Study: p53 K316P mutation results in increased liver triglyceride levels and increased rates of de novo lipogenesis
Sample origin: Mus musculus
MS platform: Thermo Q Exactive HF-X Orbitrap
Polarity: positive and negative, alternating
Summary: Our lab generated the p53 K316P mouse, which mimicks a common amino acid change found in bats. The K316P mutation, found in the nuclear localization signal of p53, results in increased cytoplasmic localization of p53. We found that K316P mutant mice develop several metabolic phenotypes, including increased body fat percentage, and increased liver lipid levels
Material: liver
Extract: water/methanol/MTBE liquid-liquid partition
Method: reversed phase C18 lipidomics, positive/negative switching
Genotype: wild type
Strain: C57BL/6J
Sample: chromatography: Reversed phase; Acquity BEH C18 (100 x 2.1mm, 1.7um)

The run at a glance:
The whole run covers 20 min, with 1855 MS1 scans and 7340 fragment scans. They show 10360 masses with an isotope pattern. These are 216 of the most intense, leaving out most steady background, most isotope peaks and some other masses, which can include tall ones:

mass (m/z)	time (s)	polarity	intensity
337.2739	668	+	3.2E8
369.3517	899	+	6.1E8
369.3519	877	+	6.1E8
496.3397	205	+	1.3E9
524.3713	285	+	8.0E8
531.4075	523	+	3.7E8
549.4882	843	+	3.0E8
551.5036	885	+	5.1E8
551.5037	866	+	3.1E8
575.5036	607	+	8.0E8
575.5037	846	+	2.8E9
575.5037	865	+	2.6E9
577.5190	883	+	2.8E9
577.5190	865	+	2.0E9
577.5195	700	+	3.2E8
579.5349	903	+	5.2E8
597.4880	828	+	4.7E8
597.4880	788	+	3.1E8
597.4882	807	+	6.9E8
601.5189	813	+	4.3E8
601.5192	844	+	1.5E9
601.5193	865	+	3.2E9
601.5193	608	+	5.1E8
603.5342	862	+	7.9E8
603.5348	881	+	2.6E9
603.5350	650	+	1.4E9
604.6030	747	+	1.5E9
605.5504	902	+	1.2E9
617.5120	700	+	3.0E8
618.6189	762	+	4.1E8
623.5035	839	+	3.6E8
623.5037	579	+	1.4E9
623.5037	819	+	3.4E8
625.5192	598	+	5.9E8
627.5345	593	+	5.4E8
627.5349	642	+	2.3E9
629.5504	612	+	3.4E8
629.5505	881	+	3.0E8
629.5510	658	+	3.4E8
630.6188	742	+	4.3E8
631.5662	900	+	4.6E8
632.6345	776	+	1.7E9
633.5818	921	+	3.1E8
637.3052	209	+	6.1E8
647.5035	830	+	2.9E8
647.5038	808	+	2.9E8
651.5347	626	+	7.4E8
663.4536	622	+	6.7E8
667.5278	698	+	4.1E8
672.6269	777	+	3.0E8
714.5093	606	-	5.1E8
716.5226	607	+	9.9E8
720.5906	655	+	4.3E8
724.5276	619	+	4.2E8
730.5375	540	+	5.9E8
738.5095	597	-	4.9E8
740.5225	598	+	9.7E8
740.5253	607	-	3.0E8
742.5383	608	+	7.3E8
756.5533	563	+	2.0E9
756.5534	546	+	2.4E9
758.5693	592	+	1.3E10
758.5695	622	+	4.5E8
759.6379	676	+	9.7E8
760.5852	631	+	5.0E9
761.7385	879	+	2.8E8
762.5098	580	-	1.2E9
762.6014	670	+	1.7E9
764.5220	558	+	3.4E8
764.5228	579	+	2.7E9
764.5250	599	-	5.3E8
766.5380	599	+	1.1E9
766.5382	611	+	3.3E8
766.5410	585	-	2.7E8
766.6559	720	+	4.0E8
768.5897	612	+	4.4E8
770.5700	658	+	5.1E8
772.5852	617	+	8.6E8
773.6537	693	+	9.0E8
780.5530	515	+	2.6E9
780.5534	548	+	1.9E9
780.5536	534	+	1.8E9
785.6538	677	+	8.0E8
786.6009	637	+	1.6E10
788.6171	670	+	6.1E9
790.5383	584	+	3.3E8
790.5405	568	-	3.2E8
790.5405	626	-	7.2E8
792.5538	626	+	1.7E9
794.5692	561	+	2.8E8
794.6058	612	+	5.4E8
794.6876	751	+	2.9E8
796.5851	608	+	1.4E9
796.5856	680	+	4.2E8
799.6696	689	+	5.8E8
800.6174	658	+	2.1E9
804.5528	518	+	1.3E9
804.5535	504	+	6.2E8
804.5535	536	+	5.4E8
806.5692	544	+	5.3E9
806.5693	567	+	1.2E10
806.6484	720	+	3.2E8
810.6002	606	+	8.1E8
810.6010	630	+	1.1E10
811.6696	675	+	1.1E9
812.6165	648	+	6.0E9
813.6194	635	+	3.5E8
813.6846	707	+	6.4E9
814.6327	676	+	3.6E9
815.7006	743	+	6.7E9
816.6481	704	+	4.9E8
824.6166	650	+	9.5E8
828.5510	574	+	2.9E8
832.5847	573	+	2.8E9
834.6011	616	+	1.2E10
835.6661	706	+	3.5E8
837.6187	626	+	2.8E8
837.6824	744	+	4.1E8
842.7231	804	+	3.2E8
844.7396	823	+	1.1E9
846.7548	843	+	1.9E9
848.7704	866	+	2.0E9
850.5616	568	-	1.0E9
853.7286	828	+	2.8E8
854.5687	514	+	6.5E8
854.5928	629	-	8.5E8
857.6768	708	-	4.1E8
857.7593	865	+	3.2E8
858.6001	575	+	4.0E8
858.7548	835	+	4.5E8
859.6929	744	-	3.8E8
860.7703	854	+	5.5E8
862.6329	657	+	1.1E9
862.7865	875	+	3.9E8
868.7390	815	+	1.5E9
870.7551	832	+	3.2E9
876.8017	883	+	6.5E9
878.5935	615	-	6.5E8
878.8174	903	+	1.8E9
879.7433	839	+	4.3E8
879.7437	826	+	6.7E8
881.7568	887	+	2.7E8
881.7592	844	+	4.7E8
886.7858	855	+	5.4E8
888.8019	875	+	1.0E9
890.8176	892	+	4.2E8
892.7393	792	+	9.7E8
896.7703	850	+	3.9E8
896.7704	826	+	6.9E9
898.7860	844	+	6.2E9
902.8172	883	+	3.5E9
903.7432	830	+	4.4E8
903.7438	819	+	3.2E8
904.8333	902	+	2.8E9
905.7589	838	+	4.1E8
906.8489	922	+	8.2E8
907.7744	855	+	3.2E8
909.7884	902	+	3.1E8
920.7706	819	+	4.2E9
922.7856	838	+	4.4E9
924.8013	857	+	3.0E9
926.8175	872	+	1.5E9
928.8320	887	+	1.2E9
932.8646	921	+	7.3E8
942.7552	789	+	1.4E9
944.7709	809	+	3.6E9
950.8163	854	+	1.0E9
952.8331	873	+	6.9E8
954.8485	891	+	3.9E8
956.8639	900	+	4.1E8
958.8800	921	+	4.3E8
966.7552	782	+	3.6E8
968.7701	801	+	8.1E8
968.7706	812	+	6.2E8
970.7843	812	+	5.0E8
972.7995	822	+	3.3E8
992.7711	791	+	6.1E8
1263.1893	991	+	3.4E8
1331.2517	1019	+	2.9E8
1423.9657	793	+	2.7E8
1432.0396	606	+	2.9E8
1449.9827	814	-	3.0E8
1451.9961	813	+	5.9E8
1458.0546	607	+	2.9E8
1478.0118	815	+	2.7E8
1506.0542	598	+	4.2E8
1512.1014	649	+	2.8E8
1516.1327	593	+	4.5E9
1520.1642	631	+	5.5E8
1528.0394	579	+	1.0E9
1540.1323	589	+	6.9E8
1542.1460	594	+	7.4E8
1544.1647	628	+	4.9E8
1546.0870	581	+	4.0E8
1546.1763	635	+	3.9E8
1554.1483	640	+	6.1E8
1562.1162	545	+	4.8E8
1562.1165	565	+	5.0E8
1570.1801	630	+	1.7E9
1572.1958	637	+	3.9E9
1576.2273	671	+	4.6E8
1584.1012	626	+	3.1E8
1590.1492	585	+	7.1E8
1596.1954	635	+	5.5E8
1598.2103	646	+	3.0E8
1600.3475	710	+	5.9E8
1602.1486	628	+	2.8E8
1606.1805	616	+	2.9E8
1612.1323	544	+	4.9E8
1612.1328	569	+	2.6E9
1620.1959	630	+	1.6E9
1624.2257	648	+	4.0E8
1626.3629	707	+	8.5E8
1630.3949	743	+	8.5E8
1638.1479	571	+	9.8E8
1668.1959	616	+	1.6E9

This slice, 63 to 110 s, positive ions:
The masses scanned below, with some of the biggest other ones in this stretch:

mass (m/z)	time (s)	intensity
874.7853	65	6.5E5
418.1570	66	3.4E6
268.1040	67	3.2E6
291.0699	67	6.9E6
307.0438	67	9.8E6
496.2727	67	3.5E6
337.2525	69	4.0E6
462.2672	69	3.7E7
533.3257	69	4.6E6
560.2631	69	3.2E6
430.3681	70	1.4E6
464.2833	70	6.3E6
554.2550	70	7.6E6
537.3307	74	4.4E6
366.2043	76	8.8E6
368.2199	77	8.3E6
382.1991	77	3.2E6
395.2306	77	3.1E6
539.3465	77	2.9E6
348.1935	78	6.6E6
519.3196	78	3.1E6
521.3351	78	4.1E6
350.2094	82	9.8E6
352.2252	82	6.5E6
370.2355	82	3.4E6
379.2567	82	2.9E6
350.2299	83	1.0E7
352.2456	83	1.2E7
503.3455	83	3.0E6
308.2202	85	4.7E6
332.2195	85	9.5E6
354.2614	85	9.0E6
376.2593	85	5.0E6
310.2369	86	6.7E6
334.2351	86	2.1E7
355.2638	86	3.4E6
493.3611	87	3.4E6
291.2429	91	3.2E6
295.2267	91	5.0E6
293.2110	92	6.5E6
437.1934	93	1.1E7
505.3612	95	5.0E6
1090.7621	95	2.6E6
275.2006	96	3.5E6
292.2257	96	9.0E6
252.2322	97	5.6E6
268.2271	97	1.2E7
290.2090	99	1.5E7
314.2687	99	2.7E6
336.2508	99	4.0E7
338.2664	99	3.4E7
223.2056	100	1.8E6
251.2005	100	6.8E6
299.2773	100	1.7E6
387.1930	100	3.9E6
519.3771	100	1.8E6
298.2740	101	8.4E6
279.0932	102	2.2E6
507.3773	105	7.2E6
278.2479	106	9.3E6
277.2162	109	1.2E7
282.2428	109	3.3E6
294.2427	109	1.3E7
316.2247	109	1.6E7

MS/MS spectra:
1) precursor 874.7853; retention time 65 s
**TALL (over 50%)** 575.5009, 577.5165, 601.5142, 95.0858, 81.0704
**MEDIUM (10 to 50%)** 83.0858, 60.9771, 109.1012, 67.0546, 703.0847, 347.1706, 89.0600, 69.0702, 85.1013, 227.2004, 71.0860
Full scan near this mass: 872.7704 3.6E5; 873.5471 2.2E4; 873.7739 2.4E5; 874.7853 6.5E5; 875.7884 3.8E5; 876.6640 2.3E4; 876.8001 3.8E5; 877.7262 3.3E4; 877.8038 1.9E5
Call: Ion formula C55H104NO6+; adduct and structure open.

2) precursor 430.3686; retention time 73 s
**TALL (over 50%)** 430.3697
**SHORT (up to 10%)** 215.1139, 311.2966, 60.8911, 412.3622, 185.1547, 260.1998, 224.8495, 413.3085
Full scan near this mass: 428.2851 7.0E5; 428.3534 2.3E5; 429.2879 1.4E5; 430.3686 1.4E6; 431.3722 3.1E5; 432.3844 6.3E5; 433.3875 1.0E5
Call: Ion formula C28H48NO2+; adduct and structure open. A better scan would help confirm this.

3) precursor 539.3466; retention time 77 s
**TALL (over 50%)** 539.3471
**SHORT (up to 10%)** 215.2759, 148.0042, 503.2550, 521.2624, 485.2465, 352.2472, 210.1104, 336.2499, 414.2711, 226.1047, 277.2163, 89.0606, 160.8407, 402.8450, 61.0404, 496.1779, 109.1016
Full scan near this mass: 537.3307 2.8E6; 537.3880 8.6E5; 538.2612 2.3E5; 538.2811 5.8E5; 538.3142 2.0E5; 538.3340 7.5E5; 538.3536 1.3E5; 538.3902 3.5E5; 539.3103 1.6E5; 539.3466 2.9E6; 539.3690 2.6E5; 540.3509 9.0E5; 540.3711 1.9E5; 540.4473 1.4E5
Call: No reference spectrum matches. Formula: undetermined. Low-mass fragments fit 109.1016 C8H13+, 89.0606 C4H9O2+. Often a marker: 89.0606 (polyethylene glycol unit); isomers are possible.

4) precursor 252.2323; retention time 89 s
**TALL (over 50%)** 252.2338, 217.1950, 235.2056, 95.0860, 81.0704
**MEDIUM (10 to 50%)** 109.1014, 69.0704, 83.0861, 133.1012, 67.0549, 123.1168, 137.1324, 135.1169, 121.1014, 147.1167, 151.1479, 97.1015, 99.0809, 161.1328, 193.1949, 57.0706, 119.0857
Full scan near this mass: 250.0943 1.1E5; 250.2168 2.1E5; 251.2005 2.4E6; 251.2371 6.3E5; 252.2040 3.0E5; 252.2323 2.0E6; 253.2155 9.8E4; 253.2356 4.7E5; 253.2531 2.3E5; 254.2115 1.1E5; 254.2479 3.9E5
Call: Likely formula C16H29NO ([M+H]+, ion C16H30NO+). (p = 0.80).
Assigned peaks: 252.2338 = C16H30NO+ (precursor) | 235.2056 = C16H27O+ | 217.1950 = C16H25+ | 193.1949 = C14H25+ | 151.1479 = C11H19+ | 137.1324 = C10H17+ | 135.1169 = C10H15+ | 133.1012 = C10H13+ | 123.1168 = C9H15+ | 121.1014 = C9H13+ | 119.0857 = C9H11+ | 109.1014 = C8H13+ | 99.0809 = C6H11O+ | 97.1015 = C7H13+ | 95.0860 = C7H11+ | 83.0861 = C6H11+ | 81.0704 = C6H9+ | 69.0704 = C5H9+ | 67.0549 = C5H7+ | 57.0706 = C4H9+

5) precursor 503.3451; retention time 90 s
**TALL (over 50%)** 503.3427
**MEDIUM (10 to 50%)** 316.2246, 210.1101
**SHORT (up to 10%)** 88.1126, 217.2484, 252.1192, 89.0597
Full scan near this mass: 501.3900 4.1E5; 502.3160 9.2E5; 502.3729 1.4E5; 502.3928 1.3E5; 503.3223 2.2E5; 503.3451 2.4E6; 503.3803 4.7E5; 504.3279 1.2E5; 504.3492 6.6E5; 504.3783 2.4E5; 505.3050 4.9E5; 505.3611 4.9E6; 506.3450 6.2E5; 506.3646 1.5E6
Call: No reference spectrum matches. Formula: undetermined. Low-mass fragments fit 88.1126 C5H14N+.

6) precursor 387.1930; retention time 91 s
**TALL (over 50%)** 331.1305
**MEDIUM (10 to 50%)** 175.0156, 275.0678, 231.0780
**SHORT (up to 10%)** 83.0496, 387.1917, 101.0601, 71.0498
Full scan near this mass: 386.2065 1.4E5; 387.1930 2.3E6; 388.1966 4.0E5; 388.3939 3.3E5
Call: Tentative composition C21H27N2O5+. (p = 0.75).
Assigned peaks: 387.1917 = C21H27N2O5+ (precursor) | 331.1305 = C17H19N2O5+ | 275.0678 = C13H11N2O5+ | 231.0780 = C12H11N2O3+ | 101.0601 = C5H9O2+ | 83.0496 = C5H7O+ | 71.0498 = C4H7O+

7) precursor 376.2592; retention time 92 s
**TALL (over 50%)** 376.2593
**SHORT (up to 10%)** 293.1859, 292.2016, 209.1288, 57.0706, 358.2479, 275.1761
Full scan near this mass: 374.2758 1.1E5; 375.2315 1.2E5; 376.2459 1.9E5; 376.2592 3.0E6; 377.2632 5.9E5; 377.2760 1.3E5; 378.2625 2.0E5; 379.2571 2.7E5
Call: [M+H]+ of C21H33N3O3; best candidate, uncertain: CC(C)(C)C(=O)Nc1cc(NC(=O)C(C)(C)C)cc(NC(=O)C(C)(C)C)c1. (p = 0.61).
Candidates for C21H33N3O3 [M+H]+, with the chance of each: CC(C)(C)C(=O)Nc1cc(NC(=O)C(C)(C)C)cc(NC(=O)C(C)(C)C)c1 61% | N-[3,5-bis(2-methylbutanoylamino)phenyl]-2-methylbutanamide, CCC(C)C(=O)Nc1cc(NC(=O)C(C)CC)cc(NC(=O)C(C)CC)c1 6% | CC(C)(C)C(=O)Nc1cccc(NC(=O)C(C)(C)C)c1NC(=O)C(C)(C)C 4% | something else 29%
Assigned peaks: 376.2593 = C21H34N3O3+ (precursor) | 293.1859 = C16H25N2O3+ | 275.1761 = C16H23N2O2+ | 209.1288 = C11H17N2O2+ | 57.0706 = C4H9+

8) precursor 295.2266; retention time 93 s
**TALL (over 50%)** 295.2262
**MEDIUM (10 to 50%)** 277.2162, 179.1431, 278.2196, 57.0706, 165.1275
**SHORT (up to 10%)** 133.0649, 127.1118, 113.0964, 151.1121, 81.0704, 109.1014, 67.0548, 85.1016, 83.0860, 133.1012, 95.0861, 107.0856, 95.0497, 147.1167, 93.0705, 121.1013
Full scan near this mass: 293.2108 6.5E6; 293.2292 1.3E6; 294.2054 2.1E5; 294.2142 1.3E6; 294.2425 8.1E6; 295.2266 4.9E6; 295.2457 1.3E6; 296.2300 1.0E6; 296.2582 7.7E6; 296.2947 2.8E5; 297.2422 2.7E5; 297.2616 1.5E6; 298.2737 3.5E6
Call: Likely formula C18H30O3 ([M+H]+, ion C18H31O3+). (p = 0.99).
Candidates for C18H30O3 [M+H]+, with the chance of each: 8-(5-hexylfuran-2-yl)octanoic acid, CCCCCCc1ccc(CCCCCCCC(=O)O)o1 41% | something else 59%
Assigned peaks: 295.2262 = C18H31O3+ (precursor) | 277.2162 = C18H29O2+ | 179.1431 = C12H19O+ | 165.1275 = C11H17O+ | 151.1121 = C10H15O+ | 147.1167 = C11H15+ | 133.1012 = C10H13+ | 133.0649 = C9H9O+ | 127.1118 = C8H15O+ | 121.1013 = C9H13+ | 113.0964 = C7H13O+ | 109.1014 = C8H13+ | 107.0856 = C8H11+ | 95.0861 = C7H11+ | 95.0497 = C6H7O+ | 93.0705 = C7H9+ | 85.1016 = C6H13+ | 83.0860 = C6H11+ | 81.0704 = C6H9+ | 67.0548 = C5H7+ | 57.0706 = C4H9+

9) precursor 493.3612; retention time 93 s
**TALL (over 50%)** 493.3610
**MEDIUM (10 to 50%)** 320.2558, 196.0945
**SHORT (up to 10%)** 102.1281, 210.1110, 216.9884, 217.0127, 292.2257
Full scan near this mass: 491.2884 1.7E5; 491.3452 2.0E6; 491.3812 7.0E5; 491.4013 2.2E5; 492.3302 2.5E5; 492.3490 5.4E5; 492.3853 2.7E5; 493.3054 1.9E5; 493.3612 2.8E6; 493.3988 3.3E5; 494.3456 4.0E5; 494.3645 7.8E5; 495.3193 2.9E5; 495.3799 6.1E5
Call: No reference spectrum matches. Ranked ion formulas (unconfirmed): C26H50N2NaO5+ 0.20. Low-mass fragments fit 102.1281 C6H16N+.

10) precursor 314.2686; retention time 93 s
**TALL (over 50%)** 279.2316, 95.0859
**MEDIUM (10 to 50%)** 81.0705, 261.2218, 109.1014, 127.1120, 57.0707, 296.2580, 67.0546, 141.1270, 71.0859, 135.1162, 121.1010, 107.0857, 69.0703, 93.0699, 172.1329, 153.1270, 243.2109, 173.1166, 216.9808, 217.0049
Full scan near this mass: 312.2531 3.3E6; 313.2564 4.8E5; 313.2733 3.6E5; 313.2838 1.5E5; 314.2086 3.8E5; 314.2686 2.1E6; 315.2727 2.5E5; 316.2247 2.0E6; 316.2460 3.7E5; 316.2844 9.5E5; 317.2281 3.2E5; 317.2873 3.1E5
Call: Ion formula C18H36NO3+; adduct and structure open. (p = 1.00).
Assigned peaks: 261.2218 = C18H29O+ | 243.2109 = C18H27+ | 172.1329 = C9H18NO2+ | 153.1270 = C10H17O+ | 141.1270 = C9H17O+ | 127.1120 = C8H15O+ | 121.1010 = C9H13+ | 109.1014 = C8H13+ | 107.0857 = C8H11+ | 95.0859 = C7H11+ | 93.0699 = C7H9+ | 81.0705 = C6H9+ | 71.0859 = C5H11+ | 69.0703 = C5H9+ | 67.0546 = C5H7+ | 57.0707 = C4H9+

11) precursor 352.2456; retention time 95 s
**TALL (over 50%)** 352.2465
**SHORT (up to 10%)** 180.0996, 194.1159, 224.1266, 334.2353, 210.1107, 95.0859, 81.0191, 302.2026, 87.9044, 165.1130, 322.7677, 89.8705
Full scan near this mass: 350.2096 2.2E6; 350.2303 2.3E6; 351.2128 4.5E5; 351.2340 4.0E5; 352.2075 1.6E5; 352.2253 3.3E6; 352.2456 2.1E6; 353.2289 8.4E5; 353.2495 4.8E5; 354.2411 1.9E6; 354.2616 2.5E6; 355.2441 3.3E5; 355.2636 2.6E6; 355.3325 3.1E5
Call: Tentative composition C18H35NNaO4+. This ion alone may not settle the call. (p = 0.68) The spectrum may be mixed.
Assigned peaks: 352.2465 = C18H35NNaO4+ (precursor) | 334.2353 = C18H33NNaO3+ | 224.1266 = C10H19NNaO3+ | 210.1107 = C9H17NNaO3+ | 194.1159 = C9H17NNaO2+ | 180.0996 = C8H15NNaO2+ | 165.1130 = C7H17O4+ | 95.0859 = C7H11+

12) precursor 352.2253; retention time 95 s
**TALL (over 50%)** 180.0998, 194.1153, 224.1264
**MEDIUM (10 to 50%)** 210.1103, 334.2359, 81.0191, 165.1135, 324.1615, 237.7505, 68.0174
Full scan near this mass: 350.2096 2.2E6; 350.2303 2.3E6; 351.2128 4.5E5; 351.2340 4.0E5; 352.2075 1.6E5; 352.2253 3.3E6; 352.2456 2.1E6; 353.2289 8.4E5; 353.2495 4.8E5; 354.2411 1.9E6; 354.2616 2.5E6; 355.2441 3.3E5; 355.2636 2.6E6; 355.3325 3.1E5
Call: Ion formula C18H35KNO3+; adduct and structure open. This ion alone may not settle the call.

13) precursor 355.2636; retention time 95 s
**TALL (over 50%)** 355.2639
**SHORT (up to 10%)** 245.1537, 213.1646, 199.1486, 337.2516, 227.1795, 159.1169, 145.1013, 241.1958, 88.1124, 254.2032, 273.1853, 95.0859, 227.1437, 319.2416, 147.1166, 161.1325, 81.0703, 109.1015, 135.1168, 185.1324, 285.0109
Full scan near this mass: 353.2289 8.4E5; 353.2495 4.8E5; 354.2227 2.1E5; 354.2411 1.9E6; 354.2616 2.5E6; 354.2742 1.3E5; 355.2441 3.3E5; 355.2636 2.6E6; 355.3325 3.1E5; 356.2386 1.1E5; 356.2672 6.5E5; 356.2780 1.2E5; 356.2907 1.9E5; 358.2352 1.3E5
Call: Likely formula C24H38O4 ([M+H-2H2O]+, ion C24H35O2+). (p = 0.85). Likely class: Steroids and steroid derivatives.
Candidates for C24H38O4 [M+H-2H2O]+, with the chance of each: Apocholic acid, CC(CCC(=O)O)C1CCC2=C3CCC4CC(O)CCC4(C)C3CC(O)C21C 14% | CC(CCC(=O)O)C1CCC2C3C(O)CC4CCC=CC4(C)C3CC(O)C12C 8% | something else 78%
Assigned peaks: 355.2639 = C24H35O2+ (precursor) | 273.1853 = C18H25O2+ | 254.2032 = C19H26+• | 245.1537 = C16H21O2+ | 241.1958 = C18H25+ | 227.1795 = C17H23+ | 227.1437 = C16H19O+ | 213.1646 = C16H21+ | 199.1486 = C15H19+ | 185.1324 = C14H17+ | 161.1325 = C12H17+ | 159.1169 = C12H15+ | 147.1166 = C11H15+ | 145.1013 = C11H13+ | 135.1168 = C10H15+ | 109.1015 = C8H13+ | 95.0859 = C7H11+ | 81.0703 = C6H9+

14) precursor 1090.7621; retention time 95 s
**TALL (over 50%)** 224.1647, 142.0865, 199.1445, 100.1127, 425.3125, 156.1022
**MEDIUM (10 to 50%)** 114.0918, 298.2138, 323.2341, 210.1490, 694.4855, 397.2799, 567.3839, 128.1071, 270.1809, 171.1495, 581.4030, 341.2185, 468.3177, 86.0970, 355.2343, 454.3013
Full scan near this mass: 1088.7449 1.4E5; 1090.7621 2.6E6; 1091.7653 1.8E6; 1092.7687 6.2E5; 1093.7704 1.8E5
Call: Likely formula C55H99N11O11 ([M+H]+, ion C55H100N11O11+). (p = 0.78).
Candidates for C55H99N11O11 [M+H]+, with the chance of each: CCC1NC(=O)CN(C)C(=O)C(C(C)C)N(C)C(=O)C(CC(C)C)N(C)C(=O)C(CC(C)C)N(C)C(=O)C(C)NC(=O)C(C)NC(=O)C(CC(C)C)N(C)C(=O)C(C(C)C)NC(=O)C(CC(C)C)N(C)C(=O)CN(C)C1=O 17% | something else 83%
Assigned peaks: 323.2341 = C18H31N2O3+ | 298.2138 = C15H28N3O3+ | 270.1809 = C11H22N6O2+• | 224.1647 = C13H22NO2+ | 210.1490 = C12H20NO2+ | 199.1445 = C10H19N2O2+ | 171.1495 = C9H19N2O+ | 156.1022 = C8H14NO2+ | 142.0865 = C7H12NO2+ | 128.1071 = C7H14NO+ | 114.0918 = C6H12NO+ | 100.1127 = C6H14N+ | 86.0970 = C5H12N+

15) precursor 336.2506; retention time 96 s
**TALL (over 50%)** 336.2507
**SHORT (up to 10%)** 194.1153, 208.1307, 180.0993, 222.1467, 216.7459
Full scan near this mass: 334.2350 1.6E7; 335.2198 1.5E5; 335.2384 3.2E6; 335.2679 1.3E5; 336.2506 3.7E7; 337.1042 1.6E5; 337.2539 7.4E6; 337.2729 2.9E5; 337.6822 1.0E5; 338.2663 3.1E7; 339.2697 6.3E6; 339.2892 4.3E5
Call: Ion formula C18H35NNaO3+; adduct and structure open. This ion alone may not settle the call. (p = 0.96).
Assigned peaks: 336.2507 = C18H35NNaO3+ (precursor) | 222.1467 = C11H21NNaO2+ | 208.1307 = C10H19NNaO2+ | 194.1153 = C9H17NNaO2+ | 180.0993 = C8H15NNaO2+

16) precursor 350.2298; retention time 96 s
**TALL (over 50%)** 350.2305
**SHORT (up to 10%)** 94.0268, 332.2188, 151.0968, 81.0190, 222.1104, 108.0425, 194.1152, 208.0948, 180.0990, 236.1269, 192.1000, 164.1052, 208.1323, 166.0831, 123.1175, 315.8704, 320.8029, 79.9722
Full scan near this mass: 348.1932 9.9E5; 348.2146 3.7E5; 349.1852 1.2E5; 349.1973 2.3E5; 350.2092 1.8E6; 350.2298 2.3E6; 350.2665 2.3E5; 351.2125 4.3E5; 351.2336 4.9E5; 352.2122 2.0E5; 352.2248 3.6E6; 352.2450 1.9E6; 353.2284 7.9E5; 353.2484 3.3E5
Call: Tentative composition C18H33NNaO4+. This ion alone may not settle the call. (p = 0.67).
Assigned peaks: 350.2305 = C18H33NNaO4+ (precursor) | 236.1269 = C11H19NNaO3+ | 222.1104 = C10H17NNaO3+ | 208.1323 = C10H19NNaO2+ | 208.0948 = C9H15NNaO3+ | 194.1152 = C9H17NNaO2+ | 192.1000 = C9H15NNaO2+ | 164.1052 = C8H15NNaO+ | 151.0968 = C6H15O4+ | 123.1175 = C9H15+ | 108.0425 = C4H7NNaO+ | 94.0268 = C3H5NNaO+

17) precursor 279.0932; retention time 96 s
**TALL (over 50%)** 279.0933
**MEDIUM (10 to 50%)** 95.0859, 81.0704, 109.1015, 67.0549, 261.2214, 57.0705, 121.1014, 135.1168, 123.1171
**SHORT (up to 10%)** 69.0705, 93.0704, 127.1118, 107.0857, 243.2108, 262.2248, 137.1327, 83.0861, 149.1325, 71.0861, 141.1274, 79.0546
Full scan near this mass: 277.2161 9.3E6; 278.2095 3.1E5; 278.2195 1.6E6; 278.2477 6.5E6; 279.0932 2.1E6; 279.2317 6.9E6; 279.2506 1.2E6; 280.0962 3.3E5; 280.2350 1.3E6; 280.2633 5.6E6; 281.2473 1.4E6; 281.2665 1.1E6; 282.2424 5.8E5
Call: Ion formula C18H16OP+; adduct and structure open. The spectrum may be mixed.

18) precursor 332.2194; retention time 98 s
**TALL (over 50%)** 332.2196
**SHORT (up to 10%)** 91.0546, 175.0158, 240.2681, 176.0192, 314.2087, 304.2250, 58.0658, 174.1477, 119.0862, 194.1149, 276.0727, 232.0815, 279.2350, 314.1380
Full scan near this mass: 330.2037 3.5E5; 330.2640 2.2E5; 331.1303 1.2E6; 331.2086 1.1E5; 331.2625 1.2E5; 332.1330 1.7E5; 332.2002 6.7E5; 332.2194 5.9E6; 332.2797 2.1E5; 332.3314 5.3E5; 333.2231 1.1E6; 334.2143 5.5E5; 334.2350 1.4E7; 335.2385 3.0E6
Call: Ion formula C18H31NNaO3+; adduct and structure open. This ion alone may not settle the call.

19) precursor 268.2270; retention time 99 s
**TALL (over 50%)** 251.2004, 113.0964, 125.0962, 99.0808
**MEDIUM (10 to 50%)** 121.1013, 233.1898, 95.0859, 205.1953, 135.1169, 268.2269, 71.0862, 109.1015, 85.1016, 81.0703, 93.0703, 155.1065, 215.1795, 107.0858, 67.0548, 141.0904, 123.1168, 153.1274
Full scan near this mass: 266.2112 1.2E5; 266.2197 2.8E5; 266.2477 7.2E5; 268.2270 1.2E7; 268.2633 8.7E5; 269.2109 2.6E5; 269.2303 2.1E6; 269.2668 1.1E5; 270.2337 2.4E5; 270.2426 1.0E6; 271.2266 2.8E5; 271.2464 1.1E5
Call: Ion formula C16H30NO2+; adduct and structure open. (p = 0.99).
Assigned peaks: 268.2269 = C16H30NO2+ (precursor) | 215.1795 = C16H23+ | 205.1953 = C15H25+ | 155.1065 = C9H15O2+ | 153.1274 = C10H17O+ | 135.1169 = C10H15+ | 125.0962 = C8H13O+ | 123.1168 = C9H15+ | 121.1013 = C9H13+ | 113.0964 = C7H13O+ | 109.1015 = C8H13+ | 107.0858 = C8H11+ | 99.0808 = C6H11O+ | 95.0859 = C7H11+ | 93.0703 = C7H9+ | 85.1016 = C6H13+ | 81.0703 = C6H9+ | 71.0862 = C5H11+ | 67.0548 = C5H7+

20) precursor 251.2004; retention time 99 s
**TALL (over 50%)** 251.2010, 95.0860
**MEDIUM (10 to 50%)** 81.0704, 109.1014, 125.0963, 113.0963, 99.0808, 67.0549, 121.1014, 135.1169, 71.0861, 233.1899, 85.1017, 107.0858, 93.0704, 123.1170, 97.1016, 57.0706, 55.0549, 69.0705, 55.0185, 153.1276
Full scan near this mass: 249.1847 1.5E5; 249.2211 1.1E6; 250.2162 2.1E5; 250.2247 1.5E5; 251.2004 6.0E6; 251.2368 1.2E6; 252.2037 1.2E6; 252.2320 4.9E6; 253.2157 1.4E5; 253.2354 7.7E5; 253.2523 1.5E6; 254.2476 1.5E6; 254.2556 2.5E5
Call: Elutes with scan 19, and the two masses fit one molecule, C16H29NO2, as [M+H]+ there and [M+H-NH3]+ here. That would make the ion C16H27O2+.
Assigned peaks: 251.2010 = C16H27O2+ (precursor) | 233.1899 = C16H25O+ | 153.1276 = C10H17O+ | 135.1169 = C10H15+ | 125.0963 = C8H13O+ | 123.1170 = C9H15+ | 121.1014 = C9H13+ | 113.0963 = C7H13O+ | 109.1014 = C8H13+ | 107.0858 = C8H11+ | 99.0808 = C6H11O+ | 97.1016 = C7H13+ | 95.0860 = C7H11+ | 93.0704 = C7H9+ | 85.1017 = C6H13+ | 81.0704 = C6H9+ | 71.0861 = C5H11+ | 69.0705 = C5H9+ | 67.0549 = C5H7+ | 57.0706 = C4H9+ | 55.0549 = C4H7+ | 55.0185 = C3H3O+

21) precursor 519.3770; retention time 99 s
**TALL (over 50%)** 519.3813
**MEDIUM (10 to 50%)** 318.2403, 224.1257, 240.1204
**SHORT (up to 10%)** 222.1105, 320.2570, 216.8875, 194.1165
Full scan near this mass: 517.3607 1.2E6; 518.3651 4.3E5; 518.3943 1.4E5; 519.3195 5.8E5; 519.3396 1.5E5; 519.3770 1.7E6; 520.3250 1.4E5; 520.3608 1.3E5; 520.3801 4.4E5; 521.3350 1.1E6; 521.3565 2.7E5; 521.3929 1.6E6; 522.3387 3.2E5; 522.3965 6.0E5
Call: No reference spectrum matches. Formula: undetermined.

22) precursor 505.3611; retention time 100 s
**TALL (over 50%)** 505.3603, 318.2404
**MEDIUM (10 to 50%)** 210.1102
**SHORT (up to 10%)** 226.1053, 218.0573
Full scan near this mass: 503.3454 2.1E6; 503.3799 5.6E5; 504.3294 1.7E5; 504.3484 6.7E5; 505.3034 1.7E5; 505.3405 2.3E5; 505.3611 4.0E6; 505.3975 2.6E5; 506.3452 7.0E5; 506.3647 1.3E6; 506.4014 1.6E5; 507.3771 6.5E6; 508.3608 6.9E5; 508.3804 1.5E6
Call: Tentative composition C27H50N2NaO5+. (p = 0.58).
Assigned peaks: 505.3603 = C27H50N2NaO5+ (precursor) | 318.2404 = C18H33NNaO2+ | 226.1053 = C9H17NNaO4+ | 210.1102 = C9H17NNaO3+

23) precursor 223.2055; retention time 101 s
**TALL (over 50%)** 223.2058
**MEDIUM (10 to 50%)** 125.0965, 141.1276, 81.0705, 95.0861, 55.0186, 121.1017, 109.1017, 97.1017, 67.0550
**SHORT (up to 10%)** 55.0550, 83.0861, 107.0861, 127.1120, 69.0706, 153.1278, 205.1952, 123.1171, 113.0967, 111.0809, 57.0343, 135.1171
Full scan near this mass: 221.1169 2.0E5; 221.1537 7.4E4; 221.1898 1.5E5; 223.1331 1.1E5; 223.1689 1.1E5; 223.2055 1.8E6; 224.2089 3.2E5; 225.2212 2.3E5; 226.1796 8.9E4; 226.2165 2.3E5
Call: Ion formula C15H27O+; adduct and structure open. (p = 1.00).
Assigned peaks: 223.2058 = C15H27O+ (precursor) | 205.1952 = C15H25+ | 153.1278 = C10H17O+ | 141.1276 = C9H17O+ | 135.1171 = C10H15+ | 127.1120 = C8H15O+ | 125.0965 = C8H13O+ | 123.1171 = C9H15+ | 121.1017 = C9H13+ | 113.0967 = C7H13O+ | 111.0809 = C7H11O+ | 109.1017 = C8H13+ | 107.0861 = C8H11+ | 97.1017 = C7H13+ | 95.0861 = C7H11+ | 83.0861 = C6H11+ | 81.0705 = C6H9+ | 69.0706 = C5H9+ | 67.0550 = C5H7+ | 57.0343 = C3H5O+ | 55.0550 = C4H7+ | 55.0186 = C3H3O+

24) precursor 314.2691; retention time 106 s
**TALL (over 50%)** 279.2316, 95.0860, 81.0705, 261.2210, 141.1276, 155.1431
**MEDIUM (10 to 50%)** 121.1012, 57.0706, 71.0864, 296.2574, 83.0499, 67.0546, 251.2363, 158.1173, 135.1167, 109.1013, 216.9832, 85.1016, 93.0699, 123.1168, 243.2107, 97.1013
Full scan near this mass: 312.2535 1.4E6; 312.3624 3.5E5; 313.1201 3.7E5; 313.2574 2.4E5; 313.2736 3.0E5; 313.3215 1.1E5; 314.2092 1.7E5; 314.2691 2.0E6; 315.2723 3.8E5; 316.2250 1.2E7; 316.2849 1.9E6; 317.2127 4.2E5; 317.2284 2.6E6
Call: Ion formula C18H36NO3+; adduct and structure open. (p = 1.00).
Assigned peaks: 243.2107 = C18H27+ | 158.1173 = C8H16NO2+ | 155.1431 = C10H19O+ | 141.1276 = C9H17O+ | 135.1167 = C10H15+ | 123.1168 = C9H15+ | 121.1012 = C9H13+ | 109.1013 = C8H13+ | 97.1013 = C7H13+ | 95.0860 = C7H11+ | 93.0699 = C7H9+ | 85.1016 = C6H13+ | 83.0499 = C5H7O+ | 81.0705 = C6H9+ | 71.0864 = C5H11+ | 67.0546 = C5H7+ | 57.0706 = C4H9+

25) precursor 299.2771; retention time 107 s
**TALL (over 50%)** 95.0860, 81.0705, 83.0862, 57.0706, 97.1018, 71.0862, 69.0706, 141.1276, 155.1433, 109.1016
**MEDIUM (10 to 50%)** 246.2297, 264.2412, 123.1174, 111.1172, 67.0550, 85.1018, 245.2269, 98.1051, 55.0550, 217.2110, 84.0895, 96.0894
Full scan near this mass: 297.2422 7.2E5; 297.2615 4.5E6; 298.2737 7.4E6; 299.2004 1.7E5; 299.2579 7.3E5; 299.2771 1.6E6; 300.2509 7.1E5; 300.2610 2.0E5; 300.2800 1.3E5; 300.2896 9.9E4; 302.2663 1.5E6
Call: Tentative composition C18H36NO2+. What was isolated is the M+1 isotope of that ion. (p = 0.84)

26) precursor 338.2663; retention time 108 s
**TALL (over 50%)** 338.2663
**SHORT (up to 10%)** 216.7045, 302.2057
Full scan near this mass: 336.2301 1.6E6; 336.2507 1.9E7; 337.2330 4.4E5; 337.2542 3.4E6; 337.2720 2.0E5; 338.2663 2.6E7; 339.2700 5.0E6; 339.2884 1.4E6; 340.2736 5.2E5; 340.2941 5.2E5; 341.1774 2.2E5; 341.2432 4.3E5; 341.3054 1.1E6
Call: Ion formula C18H37NNaO3+; adduct and structure open. This ion alone may not settle the call.

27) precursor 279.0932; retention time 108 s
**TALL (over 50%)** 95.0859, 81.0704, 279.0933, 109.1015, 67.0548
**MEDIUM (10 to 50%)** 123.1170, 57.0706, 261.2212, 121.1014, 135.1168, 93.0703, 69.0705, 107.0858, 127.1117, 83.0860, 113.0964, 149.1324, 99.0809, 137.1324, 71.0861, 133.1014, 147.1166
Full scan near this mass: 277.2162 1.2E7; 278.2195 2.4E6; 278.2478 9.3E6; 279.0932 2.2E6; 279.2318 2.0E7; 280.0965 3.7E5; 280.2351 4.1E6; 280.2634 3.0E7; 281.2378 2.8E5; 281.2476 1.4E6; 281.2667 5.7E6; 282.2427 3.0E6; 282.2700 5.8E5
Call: Ion formula C18H16OP+; adduct and structure open. The spectrum may be mixed.

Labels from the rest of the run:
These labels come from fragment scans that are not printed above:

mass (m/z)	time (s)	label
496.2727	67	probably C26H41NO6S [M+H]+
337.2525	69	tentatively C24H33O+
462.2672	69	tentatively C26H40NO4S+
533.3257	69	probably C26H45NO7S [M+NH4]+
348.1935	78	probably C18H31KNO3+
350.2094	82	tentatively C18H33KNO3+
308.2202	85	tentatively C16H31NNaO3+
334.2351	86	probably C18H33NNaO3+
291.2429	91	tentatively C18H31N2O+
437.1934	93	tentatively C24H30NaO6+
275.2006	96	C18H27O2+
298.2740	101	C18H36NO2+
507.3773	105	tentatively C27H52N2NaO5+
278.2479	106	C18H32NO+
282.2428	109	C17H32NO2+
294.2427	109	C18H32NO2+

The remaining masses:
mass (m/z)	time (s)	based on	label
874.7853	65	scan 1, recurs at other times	probably C55H104NO6+ (perhaps background, or a peak's tail)
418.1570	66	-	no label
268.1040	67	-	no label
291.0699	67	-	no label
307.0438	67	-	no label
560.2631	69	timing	probably [M+2Na-H]+ of the molecule that gives 533.3257 (C26H45NO7S)
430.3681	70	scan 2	probably C28H48NO2+
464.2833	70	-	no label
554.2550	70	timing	probably [M+K]+ of the molecule that gives 533.3257 (C26H45NO7S)
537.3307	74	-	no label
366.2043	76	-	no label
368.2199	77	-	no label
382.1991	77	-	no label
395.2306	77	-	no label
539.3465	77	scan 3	no label
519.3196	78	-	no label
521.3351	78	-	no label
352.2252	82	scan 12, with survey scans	probably an isotope peak of 350.2299, and not the ion that its scan alone suggests
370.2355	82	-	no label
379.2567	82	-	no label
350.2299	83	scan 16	tentatively C18H33NNaO4+
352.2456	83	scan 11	tentatively C18H35NNaO4+ (the spectrum may be mixed)
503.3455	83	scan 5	no label
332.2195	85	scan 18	probably C18H31NNaO3+
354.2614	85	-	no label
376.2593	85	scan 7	tentatively CC(C)(C)C(=O)Nc1cc(NC(=O)C(C)(C)C)cc(NC(=O)C(C)(C)C)c1, C21H33N3O3 [M+H]+, usually a lab contaminant
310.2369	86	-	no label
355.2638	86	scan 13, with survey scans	probably an isotope peak of 354.2614, and not the ion that its scan alone suggests
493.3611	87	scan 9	no label
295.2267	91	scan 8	probably C18H30O3 [M+H]+
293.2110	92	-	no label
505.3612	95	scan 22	tentatively C27H50N2NaO5+
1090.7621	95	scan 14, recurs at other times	probably C55H99N11O11 [M+H]+ (perhaps background, or a peak's tail)
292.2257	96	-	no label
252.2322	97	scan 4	probably C16H29NO [M+H]+
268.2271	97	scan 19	C16H30NO2+, which with 290.2090 and 251.2005 fits [M+H]+ of C16H29NO2
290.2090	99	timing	probably [M+Na]+ of the molecule that gives 268.2271 (C16H29NO2)
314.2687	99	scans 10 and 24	C18H36NO3+
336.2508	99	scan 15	probably C18H35NNaO3+
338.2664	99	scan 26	probably C18H37NNaO3+
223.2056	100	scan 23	C15H27O+
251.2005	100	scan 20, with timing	probably [M+H-NH3]+ of the molecule that gives 268.2271 (C16H29NO2)
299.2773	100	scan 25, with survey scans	probably an isotope peak of 298.2740
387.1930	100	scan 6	tentatively C21H27N2O5+
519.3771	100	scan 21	no label
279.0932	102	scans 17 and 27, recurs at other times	probably C18H16OP+ (the spectrum may be mixed) (perhaps background, or a peak's tail)
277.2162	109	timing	probably [M+H-NH3]+ of the molecule that gives 294.2427 (C18H31NO2)
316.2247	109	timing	probably [M+Na]+ of the molecule that gives 294.2427 (C18H31NO2)

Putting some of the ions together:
- At 69 s, 3 masses probably come from one molecule, C26H45NO7S: 533.3257 [M+NH4]+, 554.2550 [M+K]+ and 560.2631 [M+2Na-H]+.
- At 97 s, 3 masses probably come from one molecule, C16H29NO2: 268.2271 [M+H]+, 290.2090 [M+Na]+ and 251.2005 [M+H-NH3]+.
- At 109 s, 3 masses probably come from one molecule, C18H31NO2: 294.2427 [M+H]+, 316.2247 [M+Na]+ and 277.2162 [M+H-NH3]+.